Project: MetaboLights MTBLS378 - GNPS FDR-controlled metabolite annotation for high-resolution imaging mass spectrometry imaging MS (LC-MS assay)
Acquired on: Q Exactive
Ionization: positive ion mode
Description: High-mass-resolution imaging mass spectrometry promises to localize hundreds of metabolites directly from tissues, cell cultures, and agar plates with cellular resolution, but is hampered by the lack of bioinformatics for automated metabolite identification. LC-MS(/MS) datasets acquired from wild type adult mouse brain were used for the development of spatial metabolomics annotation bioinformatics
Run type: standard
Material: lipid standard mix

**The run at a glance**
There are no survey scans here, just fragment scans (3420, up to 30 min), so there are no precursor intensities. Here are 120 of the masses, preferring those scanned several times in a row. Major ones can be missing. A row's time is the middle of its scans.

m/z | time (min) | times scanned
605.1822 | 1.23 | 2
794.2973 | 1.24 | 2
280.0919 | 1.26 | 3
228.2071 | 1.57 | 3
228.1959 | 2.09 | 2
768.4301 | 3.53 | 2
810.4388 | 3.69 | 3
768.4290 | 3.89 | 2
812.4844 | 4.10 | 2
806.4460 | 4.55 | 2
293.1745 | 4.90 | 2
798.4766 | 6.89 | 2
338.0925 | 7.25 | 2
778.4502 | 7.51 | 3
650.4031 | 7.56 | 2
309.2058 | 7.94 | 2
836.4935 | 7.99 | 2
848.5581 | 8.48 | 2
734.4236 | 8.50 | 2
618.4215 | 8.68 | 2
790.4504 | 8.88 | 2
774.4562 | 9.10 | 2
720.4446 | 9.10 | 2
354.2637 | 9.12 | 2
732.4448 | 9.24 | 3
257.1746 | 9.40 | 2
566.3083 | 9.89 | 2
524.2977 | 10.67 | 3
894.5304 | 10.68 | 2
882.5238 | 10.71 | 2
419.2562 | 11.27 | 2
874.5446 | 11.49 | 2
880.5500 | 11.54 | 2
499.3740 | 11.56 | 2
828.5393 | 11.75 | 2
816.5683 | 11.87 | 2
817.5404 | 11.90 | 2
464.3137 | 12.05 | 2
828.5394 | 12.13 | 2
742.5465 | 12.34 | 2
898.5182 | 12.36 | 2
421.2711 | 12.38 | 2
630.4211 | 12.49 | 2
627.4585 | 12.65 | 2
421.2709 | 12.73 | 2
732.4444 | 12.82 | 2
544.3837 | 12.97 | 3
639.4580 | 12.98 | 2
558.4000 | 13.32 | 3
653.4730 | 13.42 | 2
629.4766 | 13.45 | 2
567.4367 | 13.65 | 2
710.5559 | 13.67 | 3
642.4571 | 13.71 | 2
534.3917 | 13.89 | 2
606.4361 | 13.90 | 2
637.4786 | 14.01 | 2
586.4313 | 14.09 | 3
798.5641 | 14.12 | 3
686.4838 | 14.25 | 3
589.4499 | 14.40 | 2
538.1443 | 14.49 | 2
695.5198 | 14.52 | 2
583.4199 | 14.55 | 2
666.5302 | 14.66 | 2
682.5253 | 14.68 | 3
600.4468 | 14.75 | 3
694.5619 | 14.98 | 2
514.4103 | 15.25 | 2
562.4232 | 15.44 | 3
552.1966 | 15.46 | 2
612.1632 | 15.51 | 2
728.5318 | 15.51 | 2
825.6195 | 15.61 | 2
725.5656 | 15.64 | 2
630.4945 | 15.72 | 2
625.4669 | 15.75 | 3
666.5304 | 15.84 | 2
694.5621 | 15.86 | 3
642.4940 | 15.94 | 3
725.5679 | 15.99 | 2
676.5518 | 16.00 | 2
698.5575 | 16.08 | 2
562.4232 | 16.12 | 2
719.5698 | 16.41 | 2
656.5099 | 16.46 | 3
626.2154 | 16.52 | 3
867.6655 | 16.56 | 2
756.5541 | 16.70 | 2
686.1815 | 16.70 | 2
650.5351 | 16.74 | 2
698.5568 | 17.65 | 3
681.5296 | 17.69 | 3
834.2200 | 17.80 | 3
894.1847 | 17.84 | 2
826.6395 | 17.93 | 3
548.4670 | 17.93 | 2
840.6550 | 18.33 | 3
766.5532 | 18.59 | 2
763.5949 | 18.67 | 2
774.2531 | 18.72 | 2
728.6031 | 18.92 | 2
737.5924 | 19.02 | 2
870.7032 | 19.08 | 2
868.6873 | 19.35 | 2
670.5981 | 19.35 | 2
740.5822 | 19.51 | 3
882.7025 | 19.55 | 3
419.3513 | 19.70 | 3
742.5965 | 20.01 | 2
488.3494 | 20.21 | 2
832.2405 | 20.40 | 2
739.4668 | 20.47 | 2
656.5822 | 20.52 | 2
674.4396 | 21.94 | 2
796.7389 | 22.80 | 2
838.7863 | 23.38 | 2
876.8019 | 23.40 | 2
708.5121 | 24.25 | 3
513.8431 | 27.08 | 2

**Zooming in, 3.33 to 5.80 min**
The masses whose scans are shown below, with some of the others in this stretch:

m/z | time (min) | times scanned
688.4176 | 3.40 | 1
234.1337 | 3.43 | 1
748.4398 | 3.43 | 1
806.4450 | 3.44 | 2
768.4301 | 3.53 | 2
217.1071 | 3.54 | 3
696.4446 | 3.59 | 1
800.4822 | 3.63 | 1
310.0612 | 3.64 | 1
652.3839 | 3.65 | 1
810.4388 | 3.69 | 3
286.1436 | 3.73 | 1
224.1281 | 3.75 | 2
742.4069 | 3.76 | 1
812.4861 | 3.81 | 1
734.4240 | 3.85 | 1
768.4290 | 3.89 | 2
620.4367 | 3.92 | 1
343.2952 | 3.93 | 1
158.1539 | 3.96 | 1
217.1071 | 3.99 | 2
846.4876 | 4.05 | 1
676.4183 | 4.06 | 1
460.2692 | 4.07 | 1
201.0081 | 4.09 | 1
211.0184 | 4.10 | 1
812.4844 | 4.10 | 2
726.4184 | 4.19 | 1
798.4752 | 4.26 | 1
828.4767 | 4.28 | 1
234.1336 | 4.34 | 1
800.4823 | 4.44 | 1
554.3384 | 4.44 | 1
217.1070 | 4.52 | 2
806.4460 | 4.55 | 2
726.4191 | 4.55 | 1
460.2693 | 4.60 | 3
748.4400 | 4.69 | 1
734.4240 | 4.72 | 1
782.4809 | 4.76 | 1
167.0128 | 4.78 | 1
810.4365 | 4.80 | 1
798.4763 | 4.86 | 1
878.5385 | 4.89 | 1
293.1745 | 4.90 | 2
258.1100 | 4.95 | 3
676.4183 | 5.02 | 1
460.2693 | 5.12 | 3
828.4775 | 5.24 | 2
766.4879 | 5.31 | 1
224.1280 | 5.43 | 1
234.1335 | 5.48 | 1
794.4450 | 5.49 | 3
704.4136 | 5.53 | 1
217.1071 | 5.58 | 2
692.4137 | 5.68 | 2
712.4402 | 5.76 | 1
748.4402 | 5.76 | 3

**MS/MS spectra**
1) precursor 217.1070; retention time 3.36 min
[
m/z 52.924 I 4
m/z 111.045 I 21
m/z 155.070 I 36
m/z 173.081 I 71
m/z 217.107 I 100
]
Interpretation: Ion formula probably C10H17O5+. This scan alone may not settle the call. (p = 0.64).
Structure candidates for C10H16O5 [M+H]+, most likely first:
0.34 Lactone G (AA-DEG), O=C1CCCCC(=O)OCCOCCO1
0.66 not listed

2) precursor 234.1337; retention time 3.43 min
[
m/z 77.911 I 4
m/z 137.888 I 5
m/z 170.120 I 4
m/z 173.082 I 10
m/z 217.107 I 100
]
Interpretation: [M+NH4]+ of C10H16O5; best candidate, uncertain: Lactone G (AA-DEG), O=C1CCCCC(=O)OCCOCCO1. This scan alone may not settle the call. (p = 0.66).
Structure candidates for C10H16O5 [M+NH4]+, most likely first:
0.66 Lactone G (AA-DEG), O=C1CCCCC(=O)OCCOCCO1
0.34 not listed

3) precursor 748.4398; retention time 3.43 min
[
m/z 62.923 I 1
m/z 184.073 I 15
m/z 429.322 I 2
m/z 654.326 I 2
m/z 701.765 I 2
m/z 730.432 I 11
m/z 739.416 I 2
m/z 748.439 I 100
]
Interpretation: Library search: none. Ranked ion formulas (unconfirmed): C42H63NNaO9+ 0.33; C37H67NO12P+ 0.20.

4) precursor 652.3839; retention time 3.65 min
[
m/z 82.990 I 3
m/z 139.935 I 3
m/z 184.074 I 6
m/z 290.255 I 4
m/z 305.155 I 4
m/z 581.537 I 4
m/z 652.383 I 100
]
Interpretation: Ion formula probably C31H59NO11P+.

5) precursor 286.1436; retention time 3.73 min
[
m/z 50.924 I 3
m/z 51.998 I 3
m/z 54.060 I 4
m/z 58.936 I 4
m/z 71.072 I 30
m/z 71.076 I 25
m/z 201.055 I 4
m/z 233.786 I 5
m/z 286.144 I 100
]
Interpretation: Ion formula probably C17H20NO3+. This scan alone may not settle the call.

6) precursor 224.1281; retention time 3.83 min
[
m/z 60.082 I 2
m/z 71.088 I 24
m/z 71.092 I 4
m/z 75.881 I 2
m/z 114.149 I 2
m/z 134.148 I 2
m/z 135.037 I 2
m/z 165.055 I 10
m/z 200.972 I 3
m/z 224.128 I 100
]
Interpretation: Ion formula probably C12H18NO3+. This scan alone may not settle the call.

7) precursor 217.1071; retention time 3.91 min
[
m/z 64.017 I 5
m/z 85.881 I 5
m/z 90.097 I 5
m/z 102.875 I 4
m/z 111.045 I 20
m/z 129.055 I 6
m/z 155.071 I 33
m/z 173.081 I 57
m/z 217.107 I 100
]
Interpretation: Tentatively Lactone G (AA-DEG), O=C1CCCCC(=O)OCCOCCO1 or a related isomer (C10H16O5, [M+H]+). (p = 0.64).
Structure candidates, most likely first:
0.32 Lactone G (AA-DEG), O=C1CCCCC(=O)OCCOCCO1 as [M+H]+
0.07 bis(2-hydroxyethyl) hexanedioate, O=C(CCCCC(=O)OCCO)OCCO as [M+H-H2O]+
0.06 6-[2-(2-hydroxyethoxy)ethoxy]-6-oxohexanoic acid, O=C(O)CCCCC(=O)OCCOCCO as [M+H-H2O]+
0.55 not listed

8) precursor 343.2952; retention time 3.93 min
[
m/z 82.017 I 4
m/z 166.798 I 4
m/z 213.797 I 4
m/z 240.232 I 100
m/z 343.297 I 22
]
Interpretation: Ion formula probably C19H39N2O3+. This scan alone may not settle the call. (p = 0.81)

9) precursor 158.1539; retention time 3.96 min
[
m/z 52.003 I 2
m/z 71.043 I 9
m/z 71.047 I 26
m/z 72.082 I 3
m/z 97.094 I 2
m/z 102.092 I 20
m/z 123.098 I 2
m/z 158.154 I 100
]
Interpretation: Ion formula probably C9H20NO+. This scan alone may not settle the call.

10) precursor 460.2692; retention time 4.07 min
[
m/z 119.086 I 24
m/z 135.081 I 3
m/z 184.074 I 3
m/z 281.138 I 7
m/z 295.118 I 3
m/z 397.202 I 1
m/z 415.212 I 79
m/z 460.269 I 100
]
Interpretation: Ion formula probably C26H38NO6+. (p = 0.59)

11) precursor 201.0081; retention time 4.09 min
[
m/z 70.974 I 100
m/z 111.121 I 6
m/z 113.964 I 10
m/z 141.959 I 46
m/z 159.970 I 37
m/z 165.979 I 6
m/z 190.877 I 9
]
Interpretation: Likely inorganic or metal-containing ion. (p = 0.65)

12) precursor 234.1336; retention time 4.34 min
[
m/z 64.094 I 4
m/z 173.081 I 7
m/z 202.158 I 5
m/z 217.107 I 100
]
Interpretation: [M+NH4]+ of C10H16O5; best candidate, uncertain: Lactone G (AA-DEG), O=C1CCCCC(=O)OCCOCCO1. This scan alone may not settle the call. (p = 0.53).
Structure candidates for C10H16O5 [M+NH4]+, most likely first:
0.53 Lactone G (AA-DEG), O=C1CCCCC(=O)OCCOCCO1
0.47 not listed

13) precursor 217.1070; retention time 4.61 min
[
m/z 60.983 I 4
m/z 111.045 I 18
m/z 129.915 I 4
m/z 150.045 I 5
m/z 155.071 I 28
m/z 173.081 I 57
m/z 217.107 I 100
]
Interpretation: Tentatively Lactone G (AA-DEG), O=C1CCCCC(=O)OCCOCCO1 or a related isomer (C10H16O5, [M+H]+). (p = 0.64).
Structure candidates, most likely first:
0.32 Lactone G (AA-DEG), O=C1CCCCC(=O)OCCOCCO1 as [M+H]+
0.07 bis(2-hydroxyethyl) hexanedioate, O=C(CCCCC(=O)OCCO)OCCO as [M+H-H2O]+
0.06 6-[2-(2-hydroxyethoxy)ethoxy]-6-oxohexanoic acid, O=C(O)CCCCC(=O)OCCOCCO as [M+H-H2O]+
0.55 not listed

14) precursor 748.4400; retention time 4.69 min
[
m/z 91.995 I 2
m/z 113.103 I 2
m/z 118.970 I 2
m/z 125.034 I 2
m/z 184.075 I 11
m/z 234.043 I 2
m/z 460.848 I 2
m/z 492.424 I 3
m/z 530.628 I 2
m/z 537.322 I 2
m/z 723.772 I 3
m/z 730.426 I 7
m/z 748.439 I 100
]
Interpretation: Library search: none. No confident formula. Neutral losses: H2O to 730.426. By mass alone: 125.034 C5H5N2O2+.

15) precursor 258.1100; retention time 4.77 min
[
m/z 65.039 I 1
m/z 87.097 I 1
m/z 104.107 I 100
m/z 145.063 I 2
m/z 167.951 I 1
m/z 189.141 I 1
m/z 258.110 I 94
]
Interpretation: Ion formula probably C8H21NO6P+. This scan alone may not settle the call. (p = 0.84)

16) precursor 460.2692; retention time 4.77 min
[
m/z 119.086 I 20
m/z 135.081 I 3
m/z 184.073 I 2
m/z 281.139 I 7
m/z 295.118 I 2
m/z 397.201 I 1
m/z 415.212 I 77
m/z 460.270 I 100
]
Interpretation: Ion formula probably C26H38NO6+. (p = 0.59)

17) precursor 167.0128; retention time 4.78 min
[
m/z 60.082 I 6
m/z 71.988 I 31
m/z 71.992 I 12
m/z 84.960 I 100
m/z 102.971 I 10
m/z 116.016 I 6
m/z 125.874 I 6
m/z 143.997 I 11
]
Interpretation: Likely inorganic or metal-containing ion. (p = 0.80)

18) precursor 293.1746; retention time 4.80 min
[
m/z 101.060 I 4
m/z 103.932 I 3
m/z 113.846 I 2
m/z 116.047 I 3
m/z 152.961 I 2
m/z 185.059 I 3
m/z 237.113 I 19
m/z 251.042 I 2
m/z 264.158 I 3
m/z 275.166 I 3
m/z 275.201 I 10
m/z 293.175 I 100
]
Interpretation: Ion formula probably C17H25O4+. This scan alone may not settle the call.

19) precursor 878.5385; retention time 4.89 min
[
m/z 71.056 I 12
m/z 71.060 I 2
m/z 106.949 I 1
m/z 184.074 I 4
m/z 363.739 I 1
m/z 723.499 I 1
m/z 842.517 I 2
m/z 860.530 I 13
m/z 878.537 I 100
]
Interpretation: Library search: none. No confident formula. Neutral losses: 2 H2O to 842.517. By mass alone: 71.060 C3H7N2+.

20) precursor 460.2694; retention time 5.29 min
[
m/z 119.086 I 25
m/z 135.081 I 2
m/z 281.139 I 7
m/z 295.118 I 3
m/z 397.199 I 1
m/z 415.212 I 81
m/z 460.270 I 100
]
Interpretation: Ion formula probably C26H38NO6+. (p = 0.59)

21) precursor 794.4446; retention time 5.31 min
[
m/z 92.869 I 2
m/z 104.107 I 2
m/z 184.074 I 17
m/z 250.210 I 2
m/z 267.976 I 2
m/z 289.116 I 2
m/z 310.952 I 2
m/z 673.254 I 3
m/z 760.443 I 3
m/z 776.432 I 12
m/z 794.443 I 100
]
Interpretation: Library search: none. No confident formula. Neutral losses: H2O to 776.432. By mass alone: 104.107 C5H14NO+.

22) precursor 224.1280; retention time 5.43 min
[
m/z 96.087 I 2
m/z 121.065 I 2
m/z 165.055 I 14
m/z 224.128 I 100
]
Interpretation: Ion formula probably C12H18NO3+. This scan alone may not settle the call. (p = 0.62)

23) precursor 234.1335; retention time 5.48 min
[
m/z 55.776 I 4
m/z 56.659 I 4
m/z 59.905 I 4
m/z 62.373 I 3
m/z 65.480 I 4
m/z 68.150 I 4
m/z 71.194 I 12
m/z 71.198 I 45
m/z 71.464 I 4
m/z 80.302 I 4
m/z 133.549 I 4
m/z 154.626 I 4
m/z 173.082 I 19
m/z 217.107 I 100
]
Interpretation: [M+NH4]+ of C10H16O5; best candidate, uncertain: Lactone G (AA-DEG), O=C1CCCCC(=O)OCCOCCO1. This scan alone may not settle the call. (p = 0.66).
Structure candidates for C10H16O5 [M+NH4]+, most likely first:
0.66 Lactone G (AA-DEG), O=C1CCCCC(=O)OCCOCCO1
0.34 not listed

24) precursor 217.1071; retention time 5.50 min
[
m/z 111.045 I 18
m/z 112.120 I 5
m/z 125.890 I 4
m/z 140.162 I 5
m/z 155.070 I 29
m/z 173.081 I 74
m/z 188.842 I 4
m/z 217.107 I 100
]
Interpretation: Tentatively Lactone G (AA-DEG), O=C1CCCCC(=O)OCCOCCO1 or a related isomer (C10H16O5, [M+H]+). (p = 0.64).
Structure candidates, most likely first:
0.32 Lactone G (AA-DEG), O=C1CCCCC(=O)OCCOCCO1 as [M+H]+
0.07 bis(2-hydroxyethyl) hexanedioate, O=C(CCCCC(=O)OCCO)OCCO as [M+H-H2O]+
0.06 6-[2-(2-hydroxyethoxy)ethoxy]-6-oxohexanoic acid, O=C(O)CCCCC(=O)OCCOCCO as [M+H-H2O]+
0.55 not listed

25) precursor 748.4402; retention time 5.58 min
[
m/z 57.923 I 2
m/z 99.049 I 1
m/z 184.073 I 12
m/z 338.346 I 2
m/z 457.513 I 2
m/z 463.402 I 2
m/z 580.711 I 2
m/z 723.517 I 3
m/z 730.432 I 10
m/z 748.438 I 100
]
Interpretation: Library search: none. Ranked ion formulas (unconfirmed): C42H63NNaO9+ 0.14.

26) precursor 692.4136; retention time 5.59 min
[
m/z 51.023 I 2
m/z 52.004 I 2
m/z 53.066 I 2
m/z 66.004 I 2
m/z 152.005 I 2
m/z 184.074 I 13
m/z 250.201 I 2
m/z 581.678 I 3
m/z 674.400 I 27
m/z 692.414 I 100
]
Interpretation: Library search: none. No confident formula. Neutral losses: H2O to 674.400. By mass alone: 51.023 C4H3+.

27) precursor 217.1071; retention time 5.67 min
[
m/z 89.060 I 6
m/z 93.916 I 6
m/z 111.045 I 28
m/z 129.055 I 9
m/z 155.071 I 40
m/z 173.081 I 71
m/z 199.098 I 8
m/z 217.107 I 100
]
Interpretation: [M+H]+ of C10H16O5; best candidate, uncertain: Lactone G (AA-DEG), O=C1CCCCC(=O)OCCOCCO1. This scan alone may not settle the call. (p = 0.53).
Structure candidates for C10H16O5 [M+H]+, most likely first:
0.53 Lactone G (AA-DEG), O=C1CCCCC(=O)OCCOCCO1
0.47 not listed

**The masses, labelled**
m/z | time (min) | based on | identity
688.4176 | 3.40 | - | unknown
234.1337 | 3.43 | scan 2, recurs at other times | tentatively Lactone G (AA-DEG), C10H16O5 [M+NH4]+, usually a lab contaminant (perhaps background, or a peak's tail)
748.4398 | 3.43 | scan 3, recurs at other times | unknown (perhaps background, or a peak's tail)
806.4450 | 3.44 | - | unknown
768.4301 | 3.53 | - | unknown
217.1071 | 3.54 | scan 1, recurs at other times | tentatively C10H17O5+ (perhaps background, or a peak's tail)
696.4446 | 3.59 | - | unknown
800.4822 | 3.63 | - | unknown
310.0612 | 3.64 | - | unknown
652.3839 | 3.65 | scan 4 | tentatively C31H59NO11P+
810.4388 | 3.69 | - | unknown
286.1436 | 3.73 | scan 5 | tentatively C17H20NO3+
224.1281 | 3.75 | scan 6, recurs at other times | tentatively C12H18NO3+ (perhaps background, or a peak's tail)
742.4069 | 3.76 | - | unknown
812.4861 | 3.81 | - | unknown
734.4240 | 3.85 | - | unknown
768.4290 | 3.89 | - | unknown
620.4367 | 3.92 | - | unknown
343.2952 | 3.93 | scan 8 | tentatively C19H39N2O3+
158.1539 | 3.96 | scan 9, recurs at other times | tentatively C9H20NO+ (perhaps background, or a peak's tail)
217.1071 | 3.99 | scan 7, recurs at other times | tentatively Lactone G (AA-DEG) or an isomer, C10H16O5 [M+H]+, usually a lab contaminant (perhaps background, or a peak's tail)
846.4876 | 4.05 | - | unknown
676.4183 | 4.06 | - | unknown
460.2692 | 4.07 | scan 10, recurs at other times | tentatively C26H38NO6+ (perhaps background, or a peak's tail)
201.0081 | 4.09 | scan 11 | probably an inorganic or metal-containing ion
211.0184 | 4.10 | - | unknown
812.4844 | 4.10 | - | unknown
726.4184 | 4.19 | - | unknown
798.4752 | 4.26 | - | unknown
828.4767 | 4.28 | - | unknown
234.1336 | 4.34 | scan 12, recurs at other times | tentatively Lactone G (AA-DEG), C10H16O5 [M+NH4]+, usually a lab contaminant (perhaps background, or a peak's tail)
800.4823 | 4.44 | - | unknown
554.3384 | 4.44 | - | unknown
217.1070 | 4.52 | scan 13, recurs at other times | tentatively Lactone G (AA-DEG) or an isomer, C10H16O5 [M+H]+, usually a lab contaminant (perhaps background, or a peak's tail)
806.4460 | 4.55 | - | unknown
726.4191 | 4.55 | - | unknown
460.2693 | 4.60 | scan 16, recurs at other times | tentatively C26H38NO6+ (perhaps background, or a peak's tail)
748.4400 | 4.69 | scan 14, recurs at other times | unknown (perhaps background, or a peak's tail)
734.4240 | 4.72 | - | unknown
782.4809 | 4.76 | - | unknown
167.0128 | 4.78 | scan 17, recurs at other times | probably an inorganic or metal-containing ion (perhaps background, or a peak's tail)
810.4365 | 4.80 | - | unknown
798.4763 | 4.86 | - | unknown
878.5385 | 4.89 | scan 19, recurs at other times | unknown (perhaps background, or a peak's tail)
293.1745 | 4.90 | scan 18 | tentatively C17H25O4+
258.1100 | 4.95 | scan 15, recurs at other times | tentatively C8H21NO6P+ (perhaps background, or a peak's tail)
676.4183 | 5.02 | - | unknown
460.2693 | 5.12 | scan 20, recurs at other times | tentatively C26H38NO6+ (perhaps background, or a peak's tail)
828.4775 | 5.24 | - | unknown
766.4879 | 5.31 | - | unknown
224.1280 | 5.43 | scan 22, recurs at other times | tentatively C12H18NO3+ (perhaps background, or a peak's tail)
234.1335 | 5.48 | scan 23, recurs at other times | tentatively Lactone G (AA-DEG), C10H16O5 [M+NH4]+, usually a lab contaminant (perhaps background, or a peak's tail)
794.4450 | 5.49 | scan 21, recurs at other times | unknown (perhaps background, or a peak's tail)
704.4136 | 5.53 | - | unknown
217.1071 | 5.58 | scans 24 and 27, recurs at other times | tentatively Lactone G (AA-DEG) or an isomer, C10H16O5 [M+H]+, usually a lab contaminant (perhaps background, or a peak's tail)
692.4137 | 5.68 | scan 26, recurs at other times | unknown (perhaps background, or a peak's tail)
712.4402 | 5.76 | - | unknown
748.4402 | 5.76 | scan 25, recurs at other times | unknown (perhaps background, or a peak's tail)